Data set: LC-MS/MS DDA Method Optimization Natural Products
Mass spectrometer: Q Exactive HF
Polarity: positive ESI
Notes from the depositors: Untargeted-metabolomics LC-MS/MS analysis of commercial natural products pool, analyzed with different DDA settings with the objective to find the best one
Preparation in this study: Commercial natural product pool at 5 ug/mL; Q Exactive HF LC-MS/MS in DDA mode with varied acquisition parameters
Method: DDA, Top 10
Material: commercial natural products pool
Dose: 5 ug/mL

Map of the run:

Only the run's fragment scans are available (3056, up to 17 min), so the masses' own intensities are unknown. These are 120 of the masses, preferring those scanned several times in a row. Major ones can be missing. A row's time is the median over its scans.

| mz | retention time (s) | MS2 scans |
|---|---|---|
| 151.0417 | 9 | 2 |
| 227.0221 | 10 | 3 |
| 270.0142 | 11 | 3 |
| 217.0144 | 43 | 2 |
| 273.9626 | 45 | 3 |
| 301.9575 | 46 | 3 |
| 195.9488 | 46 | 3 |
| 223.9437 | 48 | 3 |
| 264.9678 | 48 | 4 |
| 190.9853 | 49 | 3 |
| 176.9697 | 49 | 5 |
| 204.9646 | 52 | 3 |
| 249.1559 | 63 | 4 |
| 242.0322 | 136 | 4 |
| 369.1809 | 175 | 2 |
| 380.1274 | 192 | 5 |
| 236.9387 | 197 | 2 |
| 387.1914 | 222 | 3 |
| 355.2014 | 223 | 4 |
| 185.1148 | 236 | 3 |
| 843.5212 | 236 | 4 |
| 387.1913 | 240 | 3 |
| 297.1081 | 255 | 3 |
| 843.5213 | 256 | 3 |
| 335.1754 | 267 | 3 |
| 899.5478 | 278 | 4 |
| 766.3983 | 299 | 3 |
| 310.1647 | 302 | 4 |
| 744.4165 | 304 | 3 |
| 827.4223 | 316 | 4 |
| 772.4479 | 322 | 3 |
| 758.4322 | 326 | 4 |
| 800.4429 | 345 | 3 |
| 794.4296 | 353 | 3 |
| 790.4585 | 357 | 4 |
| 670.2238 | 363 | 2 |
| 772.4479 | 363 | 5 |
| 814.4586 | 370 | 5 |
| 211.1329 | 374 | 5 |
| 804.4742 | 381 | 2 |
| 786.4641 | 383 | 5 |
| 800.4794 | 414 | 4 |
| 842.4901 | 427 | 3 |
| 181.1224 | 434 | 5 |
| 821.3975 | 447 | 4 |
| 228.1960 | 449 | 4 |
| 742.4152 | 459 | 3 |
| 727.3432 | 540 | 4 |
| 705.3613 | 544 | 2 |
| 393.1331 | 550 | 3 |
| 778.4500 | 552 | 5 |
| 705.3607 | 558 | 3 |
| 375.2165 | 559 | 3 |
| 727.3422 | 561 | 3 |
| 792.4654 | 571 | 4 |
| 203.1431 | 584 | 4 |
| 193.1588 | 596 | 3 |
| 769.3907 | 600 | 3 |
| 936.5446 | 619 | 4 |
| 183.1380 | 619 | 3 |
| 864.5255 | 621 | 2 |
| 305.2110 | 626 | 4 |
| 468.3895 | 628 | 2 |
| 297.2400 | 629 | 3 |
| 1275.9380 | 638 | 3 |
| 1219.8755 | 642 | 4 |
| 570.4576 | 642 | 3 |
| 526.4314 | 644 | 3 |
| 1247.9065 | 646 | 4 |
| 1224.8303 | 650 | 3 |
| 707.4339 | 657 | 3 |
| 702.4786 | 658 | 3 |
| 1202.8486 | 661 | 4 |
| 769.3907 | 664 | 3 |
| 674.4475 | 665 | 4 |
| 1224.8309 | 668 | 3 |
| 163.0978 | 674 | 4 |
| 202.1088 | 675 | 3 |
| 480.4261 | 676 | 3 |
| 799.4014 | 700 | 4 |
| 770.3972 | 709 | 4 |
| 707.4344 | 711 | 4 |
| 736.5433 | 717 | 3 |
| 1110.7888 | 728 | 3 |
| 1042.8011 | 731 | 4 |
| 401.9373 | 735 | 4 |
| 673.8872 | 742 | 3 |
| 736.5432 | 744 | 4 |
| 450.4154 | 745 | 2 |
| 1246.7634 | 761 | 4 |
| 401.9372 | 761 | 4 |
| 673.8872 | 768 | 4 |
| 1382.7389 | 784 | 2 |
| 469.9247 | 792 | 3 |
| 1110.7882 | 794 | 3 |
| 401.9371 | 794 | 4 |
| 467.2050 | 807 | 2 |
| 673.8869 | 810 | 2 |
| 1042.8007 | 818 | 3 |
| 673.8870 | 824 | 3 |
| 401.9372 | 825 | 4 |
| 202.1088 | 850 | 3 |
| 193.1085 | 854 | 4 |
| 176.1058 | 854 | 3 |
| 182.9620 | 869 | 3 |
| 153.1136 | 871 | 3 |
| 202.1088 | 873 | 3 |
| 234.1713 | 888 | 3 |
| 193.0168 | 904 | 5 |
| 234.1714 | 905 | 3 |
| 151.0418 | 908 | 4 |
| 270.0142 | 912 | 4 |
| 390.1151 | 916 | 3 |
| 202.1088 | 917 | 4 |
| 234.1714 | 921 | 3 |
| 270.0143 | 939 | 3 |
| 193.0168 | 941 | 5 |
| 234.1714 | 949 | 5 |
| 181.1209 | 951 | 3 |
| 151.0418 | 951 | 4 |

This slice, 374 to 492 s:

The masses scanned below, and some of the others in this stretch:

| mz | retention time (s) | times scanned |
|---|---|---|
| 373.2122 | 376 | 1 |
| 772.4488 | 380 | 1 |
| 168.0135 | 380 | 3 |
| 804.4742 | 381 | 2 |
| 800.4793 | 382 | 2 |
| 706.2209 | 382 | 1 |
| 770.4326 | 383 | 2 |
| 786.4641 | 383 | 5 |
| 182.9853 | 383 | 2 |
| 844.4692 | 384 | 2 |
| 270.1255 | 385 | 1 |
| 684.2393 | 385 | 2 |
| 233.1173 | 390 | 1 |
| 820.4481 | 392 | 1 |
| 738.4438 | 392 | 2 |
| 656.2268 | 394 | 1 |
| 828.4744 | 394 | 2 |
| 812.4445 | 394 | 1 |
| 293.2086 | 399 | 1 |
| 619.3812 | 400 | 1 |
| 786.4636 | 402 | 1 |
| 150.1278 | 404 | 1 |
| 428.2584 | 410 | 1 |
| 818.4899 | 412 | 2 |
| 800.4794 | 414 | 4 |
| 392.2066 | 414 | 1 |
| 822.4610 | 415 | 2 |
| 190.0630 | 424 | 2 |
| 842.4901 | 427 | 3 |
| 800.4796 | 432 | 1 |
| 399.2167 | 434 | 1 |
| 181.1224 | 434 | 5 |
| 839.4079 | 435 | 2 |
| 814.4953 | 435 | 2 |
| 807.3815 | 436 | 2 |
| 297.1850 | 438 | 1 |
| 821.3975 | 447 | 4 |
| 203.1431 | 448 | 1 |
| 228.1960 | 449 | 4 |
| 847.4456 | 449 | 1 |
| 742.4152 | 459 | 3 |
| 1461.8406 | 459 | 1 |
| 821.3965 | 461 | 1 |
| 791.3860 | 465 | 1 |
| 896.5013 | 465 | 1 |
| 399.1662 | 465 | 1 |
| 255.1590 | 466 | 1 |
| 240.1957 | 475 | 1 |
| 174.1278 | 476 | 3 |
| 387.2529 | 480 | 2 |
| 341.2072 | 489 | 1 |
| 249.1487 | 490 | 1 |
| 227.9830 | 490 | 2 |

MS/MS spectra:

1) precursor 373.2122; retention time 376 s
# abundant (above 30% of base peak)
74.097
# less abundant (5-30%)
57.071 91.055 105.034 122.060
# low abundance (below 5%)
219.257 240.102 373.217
Fragments: 122.060 C7H8NO+, 105.034 C7H5O+, 74.097 C4H12N+. Tentative composition C21H29N2O4+. Estimated probability 0.60.

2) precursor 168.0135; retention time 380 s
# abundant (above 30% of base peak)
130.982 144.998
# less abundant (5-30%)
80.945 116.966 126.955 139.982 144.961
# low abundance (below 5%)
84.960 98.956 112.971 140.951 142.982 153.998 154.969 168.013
Likely inorganic or metal-containing ion. Estimated probability 0.80.

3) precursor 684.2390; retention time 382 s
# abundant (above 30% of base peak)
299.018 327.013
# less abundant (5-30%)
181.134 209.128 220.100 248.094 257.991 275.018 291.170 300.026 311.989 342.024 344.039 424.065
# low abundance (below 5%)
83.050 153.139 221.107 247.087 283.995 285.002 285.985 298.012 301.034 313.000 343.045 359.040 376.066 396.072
Fragments: 344.039 C16H15BrN3O+, 327.013 C16H12BrN2O+, 299.018 C15H12BrN2+. C33H43BrN5O6+; most likely C33H42BrN5O6 as [M+H]+. No structure assigned. Estimated probability 0.92.

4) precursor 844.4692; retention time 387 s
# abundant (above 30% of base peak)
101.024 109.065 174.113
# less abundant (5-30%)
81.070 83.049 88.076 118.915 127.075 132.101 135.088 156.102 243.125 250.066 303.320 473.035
Assigned product ions: 174.113 C8H16NO3+, 109.065 C7H9O+, 101.024 C4H5O3+. C42H70NO16+; most likely C42H69NO16 as [M+H]+. No structure assigned. Estimated probability 0.97.

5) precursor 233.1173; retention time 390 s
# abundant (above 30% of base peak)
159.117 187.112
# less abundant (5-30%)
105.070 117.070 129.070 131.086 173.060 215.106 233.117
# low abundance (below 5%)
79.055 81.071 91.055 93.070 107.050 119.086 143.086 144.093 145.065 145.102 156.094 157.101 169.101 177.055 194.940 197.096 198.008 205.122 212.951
Peaks explained: 187.112 C13H15O+, 159.117 C12H15+. The ion is C14H17O3+. Estimated probability 1.00.
Structure candidates, most likely first: 0.12 fraxinellone, CC1=C2C(=O)OC(c3ccoc3)C2(C)CCC1 as [M+H]+ | 0.05 orobanchol ABC-rings, CC1(C)CCCC2=C1C1OC(=O)C(=CO)C1C2O as [M+H-H2O]+ | 0.83 none of these

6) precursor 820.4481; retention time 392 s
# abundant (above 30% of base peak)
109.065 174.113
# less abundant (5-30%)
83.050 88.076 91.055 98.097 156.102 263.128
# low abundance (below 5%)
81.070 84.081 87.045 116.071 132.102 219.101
Fragment formulas: 174.113 C8H16NO3+, 109.065 C7H9O+, 91.055 C7H7+. The ion is C43H66NO14+. Estimated probability 0.93.

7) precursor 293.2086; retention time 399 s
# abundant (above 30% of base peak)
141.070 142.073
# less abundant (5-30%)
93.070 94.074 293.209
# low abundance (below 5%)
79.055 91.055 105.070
The ion is C21H26N+. Estimated probability 0.97. Likely class: Naphthalenes. The selected precursor is its M+1 isotope peak.

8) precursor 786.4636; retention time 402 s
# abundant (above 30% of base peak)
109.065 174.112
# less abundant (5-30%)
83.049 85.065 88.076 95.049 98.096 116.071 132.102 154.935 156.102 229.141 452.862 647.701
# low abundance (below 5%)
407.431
Fragments: 174.112 C8H16NO3+, 109.065 C7H9O+, 98.096 C6H12N+, 88.076 C4H10NO+, 85.065 C5H9O+, 83.049 C5H7O+. [M+H]+ of C40H67NO14. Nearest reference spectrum Turimycin H-5, C1(OC(=O)CC(C)C)C(C)OC(OC2C(C)OC(OC3C(CC=O)CC(C)C(O)C=CC=CCC(C)OC(=O)CC(O)C3OC)C(O)C2N(C)C)CC1(C)O; the fit is partial, so an isomer is as likely.

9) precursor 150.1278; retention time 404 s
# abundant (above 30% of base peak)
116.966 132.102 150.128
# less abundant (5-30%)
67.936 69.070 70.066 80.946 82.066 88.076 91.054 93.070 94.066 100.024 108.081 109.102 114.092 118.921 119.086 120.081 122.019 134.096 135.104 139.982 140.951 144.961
Mass differences fit CH5N to 119.086, C3H6 to 108.081, C4H8 to 94.066, C5H8 to 82.066. Tentative composition C10H16N+. This scan alone may not settle the call.

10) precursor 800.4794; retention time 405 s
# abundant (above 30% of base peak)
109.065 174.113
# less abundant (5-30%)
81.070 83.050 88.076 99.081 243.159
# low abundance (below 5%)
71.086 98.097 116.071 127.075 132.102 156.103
Assigned product ions: 174.113 C8H16NO3+, 109.065 C7H9O+, 83.050 C5H7O+. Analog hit: Turimycin H-5 | COC1C(O)CC(=O)OC(C)CC=CC=CC(O)C(C)CC(CC=O)C1OC1OC(C)C(OC2CC(C)(O)C(OC(=O)CC(C)C)C(C)O2)C(N(C)C)C1O | [M+H]+ | delta +14.0157 | +CH2. (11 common, 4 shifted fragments) That gives C41H69NO14 ([M+H]+). Most simply one more CH2 (methylated form or homolog), position undetermined.

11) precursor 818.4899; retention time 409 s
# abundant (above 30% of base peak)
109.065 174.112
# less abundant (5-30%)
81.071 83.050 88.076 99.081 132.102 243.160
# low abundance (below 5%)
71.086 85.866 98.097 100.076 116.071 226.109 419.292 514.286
The ion is C41H72NO15+. Estimated probability 0.99.

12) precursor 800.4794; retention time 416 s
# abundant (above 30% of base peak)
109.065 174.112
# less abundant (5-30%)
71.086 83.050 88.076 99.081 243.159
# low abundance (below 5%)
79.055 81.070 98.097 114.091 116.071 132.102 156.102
Peaks explained: 174.112 C8H16NO3+, 109.065 C7H9O+, 99.081 C6H11O+, 83.050 C5H7O+. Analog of Turimycin H-5 (COC1C(O)CC(=O)OC(C)CC=CC=CC(O)C(C)CC(CC=O)C1OC1OC(C)C(OC2CC(C)(O)C(OC(=O)CC(C)C)C(C)O2)C(N(C)C)C1O); mass difference +14.0157, +CH2. 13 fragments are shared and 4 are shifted. Likely C41H69NO14, observed as [M+H]+. Reads as one more CH2 (methylated form or homolog).

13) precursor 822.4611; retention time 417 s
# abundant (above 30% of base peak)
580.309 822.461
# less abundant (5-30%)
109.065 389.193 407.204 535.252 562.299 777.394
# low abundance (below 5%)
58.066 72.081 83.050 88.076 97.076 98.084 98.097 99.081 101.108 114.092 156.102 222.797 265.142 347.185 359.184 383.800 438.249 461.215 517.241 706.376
This mass peaks at the same time as that of scan 10, and together they fit one molecule, C41H69NO14, as [M+H]+ there and [M+Na]+ here. The ion is then C41H69NNaO14+.
Structure candidates for C41H69NO14 [M+Na]+, most likely first: 0.43 Leucomycin A13, CCCCCC(=O)OC1C(C)OC(OC2C(C)OC(OC3C(CC=O)CC(C)C(O)C=CC=CCC(C)OC(=O)CC(O)C3OC)C(O)C2N(C)C)CC1(C)O | 0.07 COC1C(O)CC(=O)OC(C)CC=CC=CC(O)C(C)CC(CC=O)C1OC1OC(C)C(OC2CC(C)(O)C(OC(=O)CCC(C)C)C(C)O2)C(N(C)C)C1O | 0.05 CCCCCC(=O)OC1(C)CC(OC2C(C)OC(OC3C(CC=O)CC(C)C(O)C=CC=CCC(C)OC(=O)CC(O)C3OC)C(O)C2N(C)C)OC(C)C1O | 0.45 none of these

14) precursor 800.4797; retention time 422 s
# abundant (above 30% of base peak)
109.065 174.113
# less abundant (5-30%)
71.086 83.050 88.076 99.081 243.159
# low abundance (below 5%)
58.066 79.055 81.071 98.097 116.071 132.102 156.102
Assigned ions: 174.113 C8H16NO3+, 109.065 C7H9O+, 99.081 C6H11O+, 83.050 C5H7O+. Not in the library, but it fragments like Turimycin H-5 (COC1C(O)CC(=O)OC(C)CC=CC=CC(O)C(C)CC(CC=O)C1OC1OC(C)C(OC2CC(C)(O)C(OC(=O)CC(C)C)C(C)O2)C(N(C)C)C1O) offset by +14.0157 = +CH2. (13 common, 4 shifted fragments) Formula C41H69NO14, [M+H]+. Probably one more CH2 (methylated form or homolog); the site is not known.

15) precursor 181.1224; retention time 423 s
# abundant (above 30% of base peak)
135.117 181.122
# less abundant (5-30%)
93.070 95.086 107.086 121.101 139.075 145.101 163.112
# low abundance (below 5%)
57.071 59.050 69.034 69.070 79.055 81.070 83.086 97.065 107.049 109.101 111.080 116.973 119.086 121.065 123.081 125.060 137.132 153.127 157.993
The precursor loses H2O (water) to 163.112, CH2O2 (formic acid (or H2O + CO)) to 135.117. C11H16O2, seen as [M+H]+. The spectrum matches Dihydroactinidiolide, CC1(C)CCCC2(C)OC(=O)C=C12 (MSI level 2).

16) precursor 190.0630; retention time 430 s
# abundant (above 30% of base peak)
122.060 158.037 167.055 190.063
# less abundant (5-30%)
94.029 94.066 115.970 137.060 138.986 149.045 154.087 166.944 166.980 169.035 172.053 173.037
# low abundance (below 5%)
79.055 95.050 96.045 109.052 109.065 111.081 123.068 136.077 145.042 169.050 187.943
Assigned product ions: 173.037 C8H10ClO2+, 158.037 C7H9ClNO+, 122.060 C7H8NO+. The ion is C8H13ClNO2+. Estimated probability 0.98.

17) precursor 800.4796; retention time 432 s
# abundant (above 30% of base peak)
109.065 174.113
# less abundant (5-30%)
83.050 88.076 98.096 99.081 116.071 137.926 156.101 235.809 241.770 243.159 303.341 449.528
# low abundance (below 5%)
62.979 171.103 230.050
Fragment formulas: 174.113 C8H16NO3+, 109.065 C7H9O+. C41H70NO14+; most likely C41H69NO14 as [M+H]+. No structure assigned. Estimated probability 0.96.

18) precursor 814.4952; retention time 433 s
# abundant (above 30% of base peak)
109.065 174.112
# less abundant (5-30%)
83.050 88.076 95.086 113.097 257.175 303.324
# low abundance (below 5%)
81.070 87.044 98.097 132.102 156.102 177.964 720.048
Fragment formulas: 174.112 C8H16NO3+, 109.065 C7H9O+. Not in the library, but it fragments like Turimycin H-5 (COC1C(O)CC(=O)OC(C)CC=CC=CC(O)C(C)CC(CC=O)C1OC1OC(C)C(OC2CC(C)(O)C(OC(=O)CC(C)C)C(C)O2)C(N(C)C)C1O) offset by +28.0313 = +C2H4. (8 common, 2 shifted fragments) Likely C42H71NO14, observed as [M+H]+. The formula is firmer than the structure.

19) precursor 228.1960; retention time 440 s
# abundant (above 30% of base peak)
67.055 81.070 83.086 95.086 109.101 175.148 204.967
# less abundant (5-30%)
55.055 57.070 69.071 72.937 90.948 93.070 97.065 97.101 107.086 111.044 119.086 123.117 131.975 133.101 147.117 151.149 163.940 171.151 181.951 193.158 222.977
Fragments: 175.148 C13H19+, 109.101 C8H13+, 95.086 C7H11+, 83.086 C6H11+, 81.070 C6H9+, 67.055 C5H7+. The ion is C13H26NO2+. Estimated probability 1.00.

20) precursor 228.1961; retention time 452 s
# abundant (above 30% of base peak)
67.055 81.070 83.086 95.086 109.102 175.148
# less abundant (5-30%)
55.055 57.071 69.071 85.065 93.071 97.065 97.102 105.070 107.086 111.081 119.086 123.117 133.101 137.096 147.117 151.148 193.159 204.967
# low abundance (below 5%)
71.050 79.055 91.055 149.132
Fragments: 109.102 C8H13+, 95.086 C7H11+, 81.070 C6H9+. The ion is C13H26NO2+. Estimated probability 1.00. Likely class: Fatty Acyls.

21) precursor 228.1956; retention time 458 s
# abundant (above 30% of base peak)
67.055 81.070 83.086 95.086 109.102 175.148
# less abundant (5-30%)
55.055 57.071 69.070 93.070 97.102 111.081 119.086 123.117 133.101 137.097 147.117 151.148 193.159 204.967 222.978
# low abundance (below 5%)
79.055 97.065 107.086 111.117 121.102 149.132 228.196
Peaks explained: 109.102 C8H13+, 95.086 C7H11+, 83.086 C6H11+, 81.070 C6H9+. The ion is C13H26NO2+. Estimated probability 1.00.

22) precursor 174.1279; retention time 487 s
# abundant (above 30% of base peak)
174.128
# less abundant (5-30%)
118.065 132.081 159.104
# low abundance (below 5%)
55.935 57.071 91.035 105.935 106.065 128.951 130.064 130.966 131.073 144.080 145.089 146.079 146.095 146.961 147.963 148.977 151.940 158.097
Mass differences fit C3H6 to 132.081, C4H8 to 118.065. Assigned ions: 144.080 C10H10N+, 132.081 C9H10N+, 118.065 C8H8N+. Likely 2,2,4-Trimethyl-1,2-dihydroquinoline, CC1=CC(C)(C)Nc2ccccc21 (C12H15N, [M+H]+). Estimated probability 0.88.
Structure candidates for C12H15N [M+H]+, most likely first: 0.88 2,2,4-Trimethyl-1,2-dihydroquinoline, CC1=CC(C)(C)Nc2ccccc21 | 0.12 none of these

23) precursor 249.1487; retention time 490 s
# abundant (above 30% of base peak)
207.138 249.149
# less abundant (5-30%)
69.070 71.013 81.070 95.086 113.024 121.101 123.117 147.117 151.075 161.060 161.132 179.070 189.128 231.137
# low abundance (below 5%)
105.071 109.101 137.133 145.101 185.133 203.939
Fragments: 207.138 C13H19O2+, 179.070 C10H11O3+, 113.024 C5H5O3+. The ion is C15H21O3+. Estimated probability 1.00.

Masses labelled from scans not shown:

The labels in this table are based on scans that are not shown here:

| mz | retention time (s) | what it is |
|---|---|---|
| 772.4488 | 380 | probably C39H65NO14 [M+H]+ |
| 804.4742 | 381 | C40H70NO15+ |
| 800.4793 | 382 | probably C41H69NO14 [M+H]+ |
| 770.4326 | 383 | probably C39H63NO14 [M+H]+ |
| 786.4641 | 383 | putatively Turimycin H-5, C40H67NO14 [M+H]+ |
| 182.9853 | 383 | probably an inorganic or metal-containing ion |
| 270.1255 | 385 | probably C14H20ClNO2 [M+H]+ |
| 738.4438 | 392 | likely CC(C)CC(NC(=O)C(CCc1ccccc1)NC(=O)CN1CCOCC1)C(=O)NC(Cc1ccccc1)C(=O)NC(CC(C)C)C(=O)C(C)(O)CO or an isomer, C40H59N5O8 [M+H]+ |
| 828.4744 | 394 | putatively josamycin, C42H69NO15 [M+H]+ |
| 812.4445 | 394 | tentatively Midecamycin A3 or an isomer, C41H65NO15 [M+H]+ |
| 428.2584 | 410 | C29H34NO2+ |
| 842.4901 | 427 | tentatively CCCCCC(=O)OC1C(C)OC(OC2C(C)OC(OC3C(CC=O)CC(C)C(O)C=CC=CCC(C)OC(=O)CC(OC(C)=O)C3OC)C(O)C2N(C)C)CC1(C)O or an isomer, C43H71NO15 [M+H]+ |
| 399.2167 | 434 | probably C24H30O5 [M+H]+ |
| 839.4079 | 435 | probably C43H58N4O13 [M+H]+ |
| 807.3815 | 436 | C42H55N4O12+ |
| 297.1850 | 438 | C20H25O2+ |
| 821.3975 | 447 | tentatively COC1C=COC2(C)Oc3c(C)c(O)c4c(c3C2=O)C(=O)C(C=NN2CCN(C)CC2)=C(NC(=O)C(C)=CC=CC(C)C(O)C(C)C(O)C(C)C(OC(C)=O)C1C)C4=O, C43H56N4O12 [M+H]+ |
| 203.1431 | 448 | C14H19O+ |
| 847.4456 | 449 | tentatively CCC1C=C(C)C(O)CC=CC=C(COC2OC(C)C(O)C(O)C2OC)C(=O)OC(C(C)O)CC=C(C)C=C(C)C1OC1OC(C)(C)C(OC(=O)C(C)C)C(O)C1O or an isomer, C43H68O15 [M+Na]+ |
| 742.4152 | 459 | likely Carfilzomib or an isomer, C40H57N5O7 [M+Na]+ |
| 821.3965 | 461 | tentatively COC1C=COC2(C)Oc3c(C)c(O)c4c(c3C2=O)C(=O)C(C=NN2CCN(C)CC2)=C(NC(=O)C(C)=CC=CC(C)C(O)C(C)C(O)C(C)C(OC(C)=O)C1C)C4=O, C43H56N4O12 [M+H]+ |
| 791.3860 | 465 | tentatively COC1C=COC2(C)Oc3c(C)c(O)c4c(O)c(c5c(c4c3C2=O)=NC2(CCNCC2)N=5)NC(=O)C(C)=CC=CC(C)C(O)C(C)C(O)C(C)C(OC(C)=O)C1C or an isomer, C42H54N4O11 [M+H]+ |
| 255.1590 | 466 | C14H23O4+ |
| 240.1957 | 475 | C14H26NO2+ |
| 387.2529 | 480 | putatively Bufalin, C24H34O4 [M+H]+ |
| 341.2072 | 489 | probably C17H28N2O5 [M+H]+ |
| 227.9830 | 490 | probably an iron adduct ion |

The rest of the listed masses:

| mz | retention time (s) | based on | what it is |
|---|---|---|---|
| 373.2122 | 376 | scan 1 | tentatively C21H29N2O4+ |
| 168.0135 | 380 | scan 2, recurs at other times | probably an inorganic or metal-containing ion (perhaps background, or a peak's tail) |
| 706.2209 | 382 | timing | probably [M+Na]+ of the molecule that gives 684.2393 (C33H42BrN5O6) |
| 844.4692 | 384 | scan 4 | probably C42H69NO16 [M+H]+ |
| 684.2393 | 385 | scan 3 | probably C33H42BrN5O6 [M+H]+ |
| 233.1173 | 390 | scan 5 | C14H17O3+ |
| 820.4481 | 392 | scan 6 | C43H66NO14+ |
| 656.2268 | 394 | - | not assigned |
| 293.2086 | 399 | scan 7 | perhaps an isotope peak of C21H26N+ |
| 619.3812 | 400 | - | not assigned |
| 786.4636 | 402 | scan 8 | tentatively Turimycin H-5 or an isomer, C40H67NO14 [M+H]+ |
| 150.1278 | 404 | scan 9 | tentatively C10H16N+ |
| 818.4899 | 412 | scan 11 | C41H72NO15+ |
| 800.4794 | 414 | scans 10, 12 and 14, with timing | probably [M+H]+ of the molecule that gives 822.4610 (C41H69NO14) |
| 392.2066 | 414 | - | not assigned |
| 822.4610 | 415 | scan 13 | probably C41H69NO14 [M+Na]+ |
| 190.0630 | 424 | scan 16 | C8H13ClNO2+ |
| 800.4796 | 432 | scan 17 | probably C41H69NO14 [M+H]+ |
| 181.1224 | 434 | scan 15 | putatively Dihydroactinidiolide, C11H16O2 [M+H]+ |
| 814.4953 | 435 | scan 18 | probably C42H71NO14 [M+H]+ |
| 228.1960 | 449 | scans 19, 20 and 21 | C13H26NO2+ |
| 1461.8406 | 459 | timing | probably [2M+Na]+ of the molecule that gives 742.4152 (likely Carfilzomib or an isomer) |
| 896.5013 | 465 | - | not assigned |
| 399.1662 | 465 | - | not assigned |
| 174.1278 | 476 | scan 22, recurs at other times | likely 2,2,4-Trimethyl-1,2-dihydroquinoline, C12H15N [M+H]+, usually a lab contaminant (perhaps background, or a peak's tail) |
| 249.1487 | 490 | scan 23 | C15H21O3+ |

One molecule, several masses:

- At 385 s, 2 masses probably come from one molecule, C33H42BrN5O6: 684.2393 [M+H]+ and 706.2209 [M+Na]+.
- At 415 s, 2 masses probably come from one molecule, C41H69NO14: 822.4610 [M+Na]+ and 800.4794 [M+H]+.
- At 459 s, 2 masses probably come from one molecule, likely Carfilzomib or an isomer (C40H57N5O7): 742.4152 [M+Na]+ and 1461.8406 [2M+Na]+.